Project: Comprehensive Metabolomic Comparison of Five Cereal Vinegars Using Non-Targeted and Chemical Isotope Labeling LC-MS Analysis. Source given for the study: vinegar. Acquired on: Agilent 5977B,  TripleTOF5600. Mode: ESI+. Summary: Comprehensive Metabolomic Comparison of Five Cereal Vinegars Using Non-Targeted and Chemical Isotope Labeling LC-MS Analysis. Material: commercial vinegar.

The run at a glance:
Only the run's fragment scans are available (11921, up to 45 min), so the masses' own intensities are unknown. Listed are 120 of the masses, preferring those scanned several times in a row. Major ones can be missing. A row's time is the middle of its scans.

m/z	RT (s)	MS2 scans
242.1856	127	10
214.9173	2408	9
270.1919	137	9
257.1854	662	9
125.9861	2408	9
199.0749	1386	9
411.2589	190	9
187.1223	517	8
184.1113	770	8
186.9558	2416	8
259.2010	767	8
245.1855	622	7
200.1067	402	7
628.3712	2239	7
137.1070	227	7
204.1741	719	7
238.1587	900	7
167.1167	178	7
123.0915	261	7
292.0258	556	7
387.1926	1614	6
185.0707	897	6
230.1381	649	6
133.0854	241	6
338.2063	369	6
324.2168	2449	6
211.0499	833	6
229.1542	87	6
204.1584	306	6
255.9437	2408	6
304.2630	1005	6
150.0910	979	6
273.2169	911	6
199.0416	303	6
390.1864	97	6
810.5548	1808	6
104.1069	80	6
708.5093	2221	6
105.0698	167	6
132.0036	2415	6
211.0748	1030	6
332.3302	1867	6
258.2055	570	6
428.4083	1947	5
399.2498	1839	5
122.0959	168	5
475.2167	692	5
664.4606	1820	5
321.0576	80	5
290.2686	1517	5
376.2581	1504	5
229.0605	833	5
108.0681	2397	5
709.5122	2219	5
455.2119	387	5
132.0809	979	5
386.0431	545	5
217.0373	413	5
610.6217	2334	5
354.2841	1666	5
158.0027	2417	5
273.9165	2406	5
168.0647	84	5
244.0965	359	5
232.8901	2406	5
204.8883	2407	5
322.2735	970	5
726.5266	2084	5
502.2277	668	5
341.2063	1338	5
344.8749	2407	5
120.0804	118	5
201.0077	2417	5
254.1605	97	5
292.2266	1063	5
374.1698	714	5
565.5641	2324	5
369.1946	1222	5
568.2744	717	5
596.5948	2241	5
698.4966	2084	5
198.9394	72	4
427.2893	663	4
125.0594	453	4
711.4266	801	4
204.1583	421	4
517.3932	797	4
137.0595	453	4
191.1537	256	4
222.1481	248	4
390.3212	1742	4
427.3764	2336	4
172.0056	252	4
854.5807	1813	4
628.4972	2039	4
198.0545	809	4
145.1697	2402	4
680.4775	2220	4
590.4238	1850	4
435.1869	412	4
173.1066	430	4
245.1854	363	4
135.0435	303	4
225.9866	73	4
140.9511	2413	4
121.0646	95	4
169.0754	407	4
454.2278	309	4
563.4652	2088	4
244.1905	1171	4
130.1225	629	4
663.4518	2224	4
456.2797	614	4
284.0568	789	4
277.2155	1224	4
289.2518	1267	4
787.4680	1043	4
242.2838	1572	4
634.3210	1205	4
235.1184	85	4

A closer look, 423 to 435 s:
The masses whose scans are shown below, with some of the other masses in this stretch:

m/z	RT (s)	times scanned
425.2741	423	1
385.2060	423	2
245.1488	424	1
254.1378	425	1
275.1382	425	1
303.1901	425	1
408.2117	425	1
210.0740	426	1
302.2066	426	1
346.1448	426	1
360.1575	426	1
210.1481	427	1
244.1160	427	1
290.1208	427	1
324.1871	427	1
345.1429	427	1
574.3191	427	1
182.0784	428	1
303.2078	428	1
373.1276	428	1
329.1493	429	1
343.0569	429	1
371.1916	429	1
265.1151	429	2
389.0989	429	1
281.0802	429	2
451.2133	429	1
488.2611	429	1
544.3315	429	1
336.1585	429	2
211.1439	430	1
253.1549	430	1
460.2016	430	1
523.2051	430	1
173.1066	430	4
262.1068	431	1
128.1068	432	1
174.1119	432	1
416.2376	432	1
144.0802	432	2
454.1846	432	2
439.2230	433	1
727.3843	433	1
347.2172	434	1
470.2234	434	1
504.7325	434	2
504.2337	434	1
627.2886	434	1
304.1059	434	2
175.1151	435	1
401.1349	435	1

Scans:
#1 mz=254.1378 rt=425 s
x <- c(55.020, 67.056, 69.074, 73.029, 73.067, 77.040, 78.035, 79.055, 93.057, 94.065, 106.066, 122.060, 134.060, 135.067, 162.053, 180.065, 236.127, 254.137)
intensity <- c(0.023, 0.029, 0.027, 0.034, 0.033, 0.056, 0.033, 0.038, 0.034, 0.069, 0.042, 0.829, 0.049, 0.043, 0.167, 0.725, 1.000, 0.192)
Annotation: C13H20NO4+; most likely C13H19NO4 as [M+H]+. No structure assigned.
Assigned peaks: 254.137 C13H20NO4+ precursor; 236.127 C13H18NO3+ (loss of H2O); 180.065 C9H10NO3+ (loss of C4H10O); 134.060 C8H8NO+; 122.060 C7H8NO+; 106.066 C7H8N+; 94.065 C6H8N+

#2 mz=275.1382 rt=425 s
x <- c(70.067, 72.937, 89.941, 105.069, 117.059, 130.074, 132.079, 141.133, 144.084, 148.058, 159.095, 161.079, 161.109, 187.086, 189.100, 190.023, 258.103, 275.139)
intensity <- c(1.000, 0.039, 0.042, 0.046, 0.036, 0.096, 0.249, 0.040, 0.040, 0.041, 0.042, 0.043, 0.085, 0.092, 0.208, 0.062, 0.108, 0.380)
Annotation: Tentative composition C15H19N2O3+. Some main peaks are unassigned, so the spectrum may be mixed.

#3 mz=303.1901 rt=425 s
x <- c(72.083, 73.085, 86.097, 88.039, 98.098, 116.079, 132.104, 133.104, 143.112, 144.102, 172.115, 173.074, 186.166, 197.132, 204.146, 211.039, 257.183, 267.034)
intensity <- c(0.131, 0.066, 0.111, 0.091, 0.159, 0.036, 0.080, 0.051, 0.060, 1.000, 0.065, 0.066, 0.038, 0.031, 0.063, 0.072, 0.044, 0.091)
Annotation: Tentative composition C14H27N2O5+. The call may need more than this one scan.
Assigned peaks: 144.102 C7H14NO2+; 88.039 C3H6NO2+; 86.097 C5H12N+

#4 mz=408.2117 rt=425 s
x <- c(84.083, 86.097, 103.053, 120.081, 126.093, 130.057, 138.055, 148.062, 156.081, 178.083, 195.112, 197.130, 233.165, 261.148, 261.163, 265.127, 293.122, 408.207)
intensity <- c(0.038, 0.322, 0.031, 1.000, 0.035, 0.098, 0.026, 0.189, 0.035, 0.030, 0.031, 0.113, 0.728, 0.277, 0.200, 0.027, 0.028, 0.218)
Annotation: C20H30N3O6+; most likely C20H29N3O6 as [M+H]+. No structure assigned. Class: Polypeptides.
Assigned peaks: 261.148 C16H21O3+; 233.165 C14H21N2O+; 197.130 C10H17N2O2+; 148.062 C5H10NO4+; 120.081 C8H10N+; 86.097 C5H12N+
Possible structures for C20H29N3O6 [M+H]+ (probability): Leu-Phe-Glu, CC(C)CC(N)C(=O)NC(Cc1ccccc1)C(=O)NC(CCC(=O)O)C(=O)O: 0.28; Ile-Phe-Glu, CCC(C)C(N)C(=O)NC(Cc1ccccc1)C(=O)NC(CCC(=O)O)C(=O)O: 0.17; other: 0.55

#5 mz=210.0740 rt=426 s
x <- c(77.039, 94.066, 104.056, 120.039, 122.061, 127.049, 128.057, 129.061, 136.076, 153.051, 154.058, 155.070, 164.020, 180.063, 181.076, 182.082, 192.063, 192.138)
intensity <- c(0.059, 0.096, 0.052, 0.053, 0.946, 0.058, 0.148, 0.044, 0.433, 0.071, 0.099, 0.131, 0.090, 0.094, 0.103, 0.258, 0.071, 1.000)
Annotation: Tentative composition C13H9N2O+. The selected precursor is its M+1 isotope peak.

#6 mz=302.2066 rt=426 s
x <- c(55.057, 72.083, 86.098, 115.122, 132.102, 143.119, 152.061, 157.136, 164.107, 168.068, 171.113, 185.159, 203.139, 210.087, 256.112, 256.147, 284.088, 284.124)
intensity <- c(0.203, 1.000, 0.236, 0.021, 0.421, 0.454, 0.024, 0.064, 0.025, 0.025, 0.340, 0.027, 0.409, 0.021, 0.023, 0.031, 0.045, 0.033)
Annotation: C14H28N3O4+; most likely C14H27N3O4 as [M+H]+. No structure assigned.
Assigned peaks: 203.139 C9H19N2O3+ (loss of C5H9NO); 171.113 C8H15N2O2+; 143.119 C7H15N2O+; 132.102 C6H14NO2+; 86.098 C5H12N+
Possible structures for C14H27N3O4 [M+H]+ (probability): Ala-Val-Ile, CCC(C)C(NC(=O)C(NC(=O)C(C)N)C(C)C)C(=O)O: 0.17; Ala-Val-Leu, CC(C)CC(NC(=O)C(NC(=O)C(C)N)C(C)C)C(=O)O: 0.12; other: 0.71

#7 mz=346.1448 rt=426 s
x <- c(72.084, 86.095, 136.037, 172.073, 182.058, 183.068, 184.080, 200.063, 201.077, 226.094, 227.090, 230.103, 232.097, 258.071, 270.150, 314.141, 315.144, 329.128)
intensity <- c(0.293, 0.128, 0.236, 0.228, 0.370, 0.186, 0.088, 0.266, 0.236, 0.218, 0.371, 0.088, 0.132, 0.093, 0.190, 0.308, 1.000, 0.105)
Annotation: Tentative composition C18H21N2O5+. The selected precursor is its M+1 isotope peak.

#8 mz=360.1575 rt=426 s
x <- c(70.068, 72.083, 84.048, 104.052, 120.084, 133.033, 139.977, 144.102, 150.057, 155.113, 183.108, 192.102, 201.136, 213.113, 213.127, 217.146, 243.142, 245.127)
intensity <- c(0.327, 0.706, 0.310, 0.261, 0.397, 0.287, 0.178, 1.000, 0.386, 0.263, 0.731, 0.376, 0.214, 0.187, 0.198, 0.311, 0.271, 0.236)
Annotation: Tentative composition C15H26N3O5S+.
Assigned peaks: 245.127 C14H17N2O2+; 243.142 C13H23O2S+; 217.146 C14H19NO+•; 213.127 C13H15N3+•; 213.113 C11H17O4+; 192.102 C11H14NO2+; 150.057 C5H12NO2S+; 144.102 C7H14NO2+; 133.033 C5H9O2S+; 120.084 C5H14NS+

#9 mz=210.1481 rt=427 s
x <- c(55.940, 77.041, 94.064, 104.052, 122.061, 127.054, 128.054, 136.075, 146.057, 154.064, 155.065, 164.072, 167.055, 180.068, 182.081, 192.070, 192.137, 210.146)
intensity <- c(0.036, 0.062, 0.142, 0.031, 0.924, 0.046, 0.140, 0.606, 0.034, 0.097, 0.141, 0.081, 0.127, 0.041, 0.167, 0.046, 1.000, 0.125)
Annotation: Tentative composition C12H20NO2+.
Assigned peaks: 192.137 C12H18NO+ (loss of H2O); 136.075 C8H10NO+ (loss of C4H10O); 122.061 C7H8NO+ (loss of C5H12O)

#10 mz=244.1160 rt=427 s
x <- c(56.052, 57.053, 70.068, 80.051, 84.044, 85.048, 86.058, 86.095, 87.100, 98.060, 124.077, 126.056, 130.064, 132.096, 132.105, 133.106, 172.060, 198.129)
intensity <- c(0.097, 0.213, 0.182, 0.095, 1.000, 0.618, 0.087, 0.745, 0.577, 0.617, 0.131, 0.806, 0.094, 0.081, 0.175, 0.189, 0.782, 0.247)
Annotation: Neutral losses: C6H10O4 to 98.060. By mass alone: 84.044 C4H6NO+. Candidate ion formulas, none certain: C11H18NO5+ 0.18. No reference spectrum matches.

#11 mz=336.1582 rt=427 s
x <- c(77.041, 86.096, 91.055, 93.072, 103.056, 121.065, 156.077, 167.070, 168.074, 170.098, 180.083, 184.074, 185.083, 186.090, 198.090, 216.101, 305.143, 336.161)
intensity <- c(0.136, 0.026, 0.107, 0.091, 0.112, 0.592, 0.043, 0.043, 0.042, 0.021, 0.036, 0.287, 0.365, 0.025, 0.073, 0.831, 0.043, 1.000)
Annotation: By mass alone: 121.065 C8H9O+, 91.055 C7H7+. No formula scored well. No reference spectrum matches.

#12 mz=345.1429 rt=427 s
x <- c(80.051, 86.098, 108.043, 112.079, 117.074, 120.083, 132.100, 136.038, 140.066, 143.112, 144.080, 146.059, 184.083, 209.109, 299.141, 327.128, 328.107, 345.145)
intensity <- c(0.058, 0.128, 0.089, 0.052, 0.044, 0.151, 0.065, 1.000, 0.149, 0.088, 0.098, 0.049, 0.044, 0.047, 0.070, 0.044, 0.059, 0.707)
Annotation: C18H21N2O5+; most likely C18H20N2O5 as [M+H]+. No structure assigned.

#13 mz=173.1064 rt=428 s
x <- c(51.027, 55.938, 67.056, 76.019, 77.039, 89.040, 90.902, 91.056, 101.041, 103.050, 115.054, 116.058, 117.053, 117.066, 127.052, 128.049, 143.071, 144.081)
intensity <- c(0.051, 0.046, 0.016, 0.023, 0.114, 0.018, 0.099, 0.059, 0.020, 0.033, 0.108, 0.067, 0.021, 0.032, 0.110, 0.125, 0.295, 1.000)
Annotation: Ion formula C11H13N2+; adduct and structure open. Class: Indoles and derivatives. This scan alone may not settle the call.
Assigned peaks: 144.081 C10H10N+ (loss of CH3N); 128.049 C9H6N+ (loss of C2H7N); 115.054 C9H7+ (loss of C2H6N2); 77.039 C6H5+ (loss of C5H8N2)

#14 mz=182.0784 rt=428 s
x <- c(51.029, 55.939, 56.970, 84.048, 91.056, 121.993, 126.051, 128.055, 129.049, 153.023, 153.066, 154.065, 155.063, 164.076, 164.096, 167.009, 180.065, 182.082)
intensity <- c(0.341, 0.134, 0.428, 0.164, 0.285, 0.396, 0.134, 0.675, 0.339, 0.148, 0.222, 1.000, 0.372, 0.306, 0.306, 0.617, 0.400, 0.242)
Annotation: Tentative composition C12H9N2+. The selected precursor is its M+1 isotope peak.

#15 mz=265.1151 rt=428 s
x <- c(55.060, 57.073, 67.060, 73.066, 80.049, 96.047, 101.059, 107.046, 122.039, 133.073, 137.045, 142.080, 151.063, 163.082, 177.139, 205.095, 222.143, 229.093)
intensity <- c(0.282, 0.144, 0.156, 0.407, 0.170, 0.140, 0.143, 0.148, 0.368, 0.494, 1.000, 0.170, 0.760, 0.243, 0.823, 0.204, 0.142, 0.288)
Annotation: Neutral losses: C2H4O2 to 205.095, C5H8O4 to 133.073. By mass alone: 80.049 C5H6N+, 73.066 C4H9O+. No formula scored well. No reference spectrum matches.

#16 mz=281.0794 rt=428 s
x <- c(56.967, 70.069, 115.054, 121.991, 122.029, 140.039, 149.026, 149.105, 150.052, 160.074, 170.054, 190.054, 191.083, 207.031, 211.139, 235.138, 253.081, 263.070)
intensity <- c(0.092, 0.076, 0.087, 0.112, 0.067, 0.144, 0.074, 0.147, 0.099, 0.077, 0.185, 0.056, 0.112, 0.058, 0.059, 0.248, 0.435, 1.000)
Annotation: Neutral losses: H2O to 263.070. By mass alone: 115.054 C9H7+. No formula scored well. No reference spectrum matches.

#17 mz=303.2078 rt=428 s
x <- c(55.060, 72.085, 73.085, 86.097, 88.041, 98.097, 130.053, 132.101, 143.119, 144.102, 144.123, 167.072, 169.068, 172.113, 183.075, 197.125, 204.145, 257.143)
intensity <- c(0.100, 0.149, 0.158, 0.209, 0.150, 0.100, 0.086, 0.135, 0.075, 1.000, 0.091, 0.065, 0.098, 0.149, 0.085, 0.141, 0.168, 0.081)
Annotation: By mass alone: 172.113 C12H14N+, 144.123 C5H14N5+, 98.097 C6H12N+, 86.097 C5H12N+. Candidate ion formulas, none certain: C18H27N2O2+ 0.12. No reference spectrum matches.

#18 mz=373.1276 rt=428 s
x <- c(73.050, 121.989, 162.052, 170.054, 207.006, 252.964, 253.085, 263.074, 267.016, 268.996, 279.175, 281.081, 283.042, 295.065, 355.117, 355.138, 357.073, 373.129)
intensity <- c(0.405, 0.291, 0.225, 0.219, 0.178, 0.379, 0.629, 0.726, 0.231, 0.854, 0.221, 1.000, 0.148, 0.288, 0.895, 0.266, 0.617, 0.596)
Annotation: Tentative composition C20H21O7+. Some main peaks are unassigned, so the spectrum may be mixed.

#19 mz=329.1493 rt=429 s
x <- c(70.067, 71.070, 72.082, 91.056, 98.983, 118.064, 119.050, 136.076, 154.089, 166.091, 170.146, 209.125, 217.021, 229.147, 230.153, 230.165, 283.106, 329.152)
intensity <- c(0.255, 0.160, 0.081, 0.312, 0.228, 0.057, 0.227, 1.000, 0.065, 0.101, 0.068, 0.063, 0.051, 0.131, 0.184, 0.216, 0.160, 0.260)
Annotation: C18H21N2O4+; most likely C18H20N2O4 as [M+H]+. No structure assigned. Class: Carboxylic acids and derivatives.
Assigned peaks: 329.152 C18H21N2O4+ precursor; 283.106 C16H15N2O3+ (loss of C2H6O); 230.153 C15H20NO+ (loss of C3HNO3); 229.147 C15H19NO+•; 136.076 C8H10NO+; 119.050 C8H7O+; 72.082 C4H10N+

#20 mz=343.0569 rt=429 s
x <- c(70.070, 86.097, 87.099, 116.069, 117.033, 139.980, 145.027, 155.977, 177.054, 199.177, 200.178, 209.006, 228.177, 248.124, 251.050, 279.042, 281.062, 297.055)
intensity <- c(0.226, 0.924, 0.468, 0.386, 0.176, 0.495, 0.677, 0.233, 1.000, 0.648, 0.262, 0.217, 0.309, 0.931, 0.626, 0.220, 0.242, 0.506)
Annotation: Neutral losses: CH2O2 + H2O to 279.042, C8H13NO5 to 139.980. By mass alone: 86.097 C5H12N+. No formula scored well. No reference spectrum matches.

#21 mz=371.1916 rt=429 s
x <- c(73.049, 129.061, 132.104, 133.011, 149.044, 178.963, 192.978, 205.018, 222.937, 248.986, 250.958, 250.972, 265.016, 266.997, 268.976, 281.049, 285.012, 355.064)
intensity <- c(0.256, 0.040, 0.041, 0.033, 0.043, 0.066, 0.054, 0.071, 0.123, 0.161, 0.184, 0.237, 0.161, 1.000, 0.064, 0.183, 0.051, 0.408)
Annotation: Reads as siloxane background ion.

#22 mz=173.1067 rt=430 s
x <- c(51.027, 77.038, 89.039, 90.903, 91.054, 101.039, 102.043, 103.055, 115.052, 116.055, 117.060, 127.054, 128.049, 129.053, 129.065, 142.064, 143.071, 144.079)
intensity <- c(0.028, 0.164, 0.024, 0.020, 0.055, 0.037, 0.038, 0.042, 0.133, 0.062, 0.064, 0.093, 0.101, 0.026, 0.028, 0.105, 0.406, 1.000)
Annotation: Ion formula C11H13N2+; adduct and structure open. This scan alone may not settle the call. Some main peaks are unassigned, so the spectrum may be mixed.

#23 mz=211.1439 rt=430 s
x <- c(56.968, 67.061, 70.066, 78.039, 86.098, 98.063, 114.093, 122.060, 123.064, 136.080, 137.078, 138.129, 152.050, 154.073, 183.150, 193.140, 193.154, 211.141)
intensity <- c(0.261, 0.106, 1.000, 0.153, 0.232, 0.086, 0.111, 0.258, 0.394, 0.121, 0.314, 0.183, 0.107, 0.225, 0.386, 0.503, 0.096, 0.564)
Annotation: Neutral losses: CO to 183.150. By mass alone: 70.066 C4H8N+. No formula scored well. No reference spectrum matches.

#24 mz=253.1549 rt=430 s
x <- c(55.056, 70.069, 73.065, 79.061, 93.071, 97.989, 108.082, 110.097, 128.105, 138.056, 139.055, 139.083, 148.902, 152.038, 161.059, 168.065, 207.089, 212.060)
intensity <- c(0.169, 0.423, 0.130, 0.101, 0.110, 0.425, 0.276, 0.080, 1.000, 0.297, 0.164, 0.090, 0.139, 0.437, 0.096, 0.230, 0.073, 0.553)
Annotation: By mass alone: 138.056 C7H8NO2+, 110.097 C7H12N+, 108.082 C7H10N+. No formula scored well. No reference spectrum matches.

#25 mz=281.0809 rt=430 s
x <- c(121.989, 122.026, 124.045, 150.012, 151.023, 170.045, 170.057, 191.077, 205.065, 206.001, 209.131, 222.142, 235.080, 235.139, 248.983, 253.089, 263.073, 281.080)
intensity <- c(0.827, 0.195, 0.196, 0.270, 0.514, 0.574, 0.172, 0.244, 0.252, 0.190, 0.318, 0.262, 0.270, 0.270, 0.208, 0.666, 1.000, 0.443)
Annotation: Neutral losses: H2O to 263.073. No formula scored well. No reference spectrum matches.

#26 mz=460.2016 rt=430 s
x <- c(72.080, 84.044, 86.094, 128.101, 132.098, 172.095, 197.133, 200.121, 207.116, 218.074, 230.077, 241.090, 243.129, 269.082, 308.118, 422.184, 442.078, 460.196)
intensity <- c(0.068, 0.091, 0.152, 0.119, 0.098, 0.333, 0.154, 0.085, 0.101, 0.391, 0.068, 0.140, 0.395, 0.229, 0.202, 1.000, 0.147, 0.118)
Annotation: By mass alone: 84.044 C4H6NO+, 72.080 C4H10N+. No formula scored well. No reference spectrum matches.

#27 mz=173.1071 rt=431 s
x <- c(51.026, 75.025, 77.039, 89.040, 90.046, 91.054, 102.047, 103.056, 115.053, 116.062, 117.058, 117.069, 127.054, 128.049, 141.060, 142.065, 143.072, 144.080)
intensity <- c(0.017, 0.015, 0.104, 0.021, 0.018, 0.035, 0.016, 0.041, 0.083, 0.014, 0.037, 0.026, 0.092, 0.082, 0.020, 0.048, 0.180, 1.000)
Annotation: Ion formula C11H13N2+; adduct and structure open. Class: Indoles and derivatives.
Assigned peaks: 144.080 C10H10N+ (loss of CH3N); 143.072 C10H9N+•; 142.065 C10H8N+ (loss of CH5N); 128.049 C9H6N+ (loss of C2H7N); 127.054 C10H7+ (loss of CH6N2); 77.039 C6H5+ (loss of C5H8N2)

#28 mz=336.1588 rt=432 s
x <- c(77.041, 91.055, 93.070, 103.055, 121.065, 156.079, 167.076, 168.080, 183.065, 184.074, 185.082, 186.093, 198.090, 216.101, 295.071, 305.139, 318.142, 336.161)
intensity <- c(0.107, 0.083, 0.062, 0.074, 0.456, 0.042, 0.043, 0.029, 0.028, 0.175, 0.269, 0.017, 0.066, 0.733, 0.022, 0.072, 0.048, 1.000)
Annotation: C21H22NO3+; most likely C21H21NO3 as [M+H]+. No structure assigned.
Assigned peaks: 336.161 C21H22NO3+ precursor; 216.101 C13H14NO2+; 121.065 C8H9O+; 103.055 C8H7+; 93.070 C7H9+; 91.055 C7H7+

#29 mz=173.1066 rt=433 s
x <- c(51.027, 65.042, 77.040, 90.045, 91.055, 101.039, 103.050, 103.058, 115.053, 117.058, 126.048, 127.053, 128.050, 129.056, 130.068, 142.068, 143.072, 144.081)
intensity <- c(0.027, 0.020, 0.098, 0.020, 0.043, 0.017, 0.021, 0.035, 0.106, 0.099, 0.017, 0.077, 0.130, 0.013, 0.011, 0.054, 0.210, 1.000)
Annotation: Ion formula C11H13N2+; adduct and structure open. Class: Indoles and derivatives.
Assigned peaks: 144.081 C10H10N+ (loss of CH3N); 143.072 C10H9N+•; 128.050 C9H6N+ (loss of C2H7N); 115.053 C9H7+ (loss of C2H6N2); 91.055 C7H7+ (loss of C4H6N2)

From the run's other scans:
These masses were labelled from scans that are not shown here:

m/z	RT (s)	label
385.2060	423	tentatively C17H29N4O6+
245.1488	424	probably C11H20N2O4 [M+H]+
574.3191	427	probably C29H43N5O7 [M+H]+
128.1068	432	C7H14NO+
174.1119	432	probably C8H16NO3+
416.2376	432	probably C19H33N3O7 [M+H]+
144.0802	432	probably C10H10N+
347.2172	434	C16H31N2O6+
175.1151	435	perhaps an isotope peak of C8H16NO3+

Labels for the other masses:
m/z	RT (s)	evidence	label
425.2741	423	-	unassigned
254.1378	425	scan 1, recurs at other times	probably C13H19NO4 [M+H]+ (perhaps background, or a peak's tail)
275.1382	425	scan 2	tentatively C15H19N2O3+ (the spectrum may be mixed)
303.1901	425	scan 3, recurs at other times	tentatively C14H27N2O5+ (perhaps background, or a peak's tail)
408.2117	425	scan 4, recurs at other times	probably C20H29N3O6 [M+H]+ (perhaps background, or a peak's tail)
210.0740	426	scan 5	perhaps an isotope peak of C13H9N2O+
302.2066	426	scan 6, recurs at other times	probably C14H27N3O4 [M+H]+ (perhaps background, or a peak's tail)
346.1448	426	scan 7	perhaps an isotope peak of C18H21N2O5+
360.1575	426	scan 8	tentatively C15H26N3O5S+
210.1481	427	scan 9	tentatively C12H20NO2+
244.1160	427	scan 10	unassigned
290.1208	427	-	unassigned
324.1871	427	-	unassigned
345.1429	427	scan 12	probably C18H20N2O5 [M+H]+
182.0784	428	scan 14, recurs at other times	perhaps an isotope peak of C12H9N2+ (perhaps background, or a peak's tail)
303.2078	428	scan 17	unassigned
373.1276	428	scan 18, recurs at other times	tentatively C20H21O7+ (the spectrum may be mixed) (perhaps background, or a peak's tail)
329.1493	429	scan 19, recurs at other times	probably C18H20N2O4 [M+H]+ (perhaps background, or a peak's tail)
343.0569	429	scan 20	unassigned
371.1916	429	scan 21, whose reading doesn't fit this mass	unassigned
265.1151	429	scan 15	unassigned
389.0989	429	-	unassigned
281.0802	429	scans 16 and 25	unassigned
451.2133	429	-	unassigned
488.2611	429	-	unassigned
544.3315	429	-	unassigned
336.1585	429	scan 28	probably C21H21NO3 [M+H]+
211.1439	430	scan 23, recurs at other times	unassigned (perhaps background, or a peak's tail)
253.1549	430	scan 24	unassigned
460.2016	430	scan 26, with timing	probably [M+2Na-H]+ of the molecule that gives 416.2376 (C19H33N3O7)
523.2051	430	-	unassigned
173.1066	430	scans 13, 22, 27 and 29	probably C11H13N2+
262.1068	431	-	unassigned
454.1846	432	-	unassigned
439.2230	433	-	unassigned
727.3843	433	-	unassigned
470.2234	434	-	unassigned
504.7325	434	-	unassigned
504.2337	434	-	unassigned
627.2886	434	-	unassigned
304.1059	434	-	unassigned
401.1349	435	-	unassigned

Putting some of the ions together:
- At 432 s, 2 masses probably come from one molecule, C19H33N3O7: 416.2376 [M+H]+ and 460.2016 [M+2Na-H]+.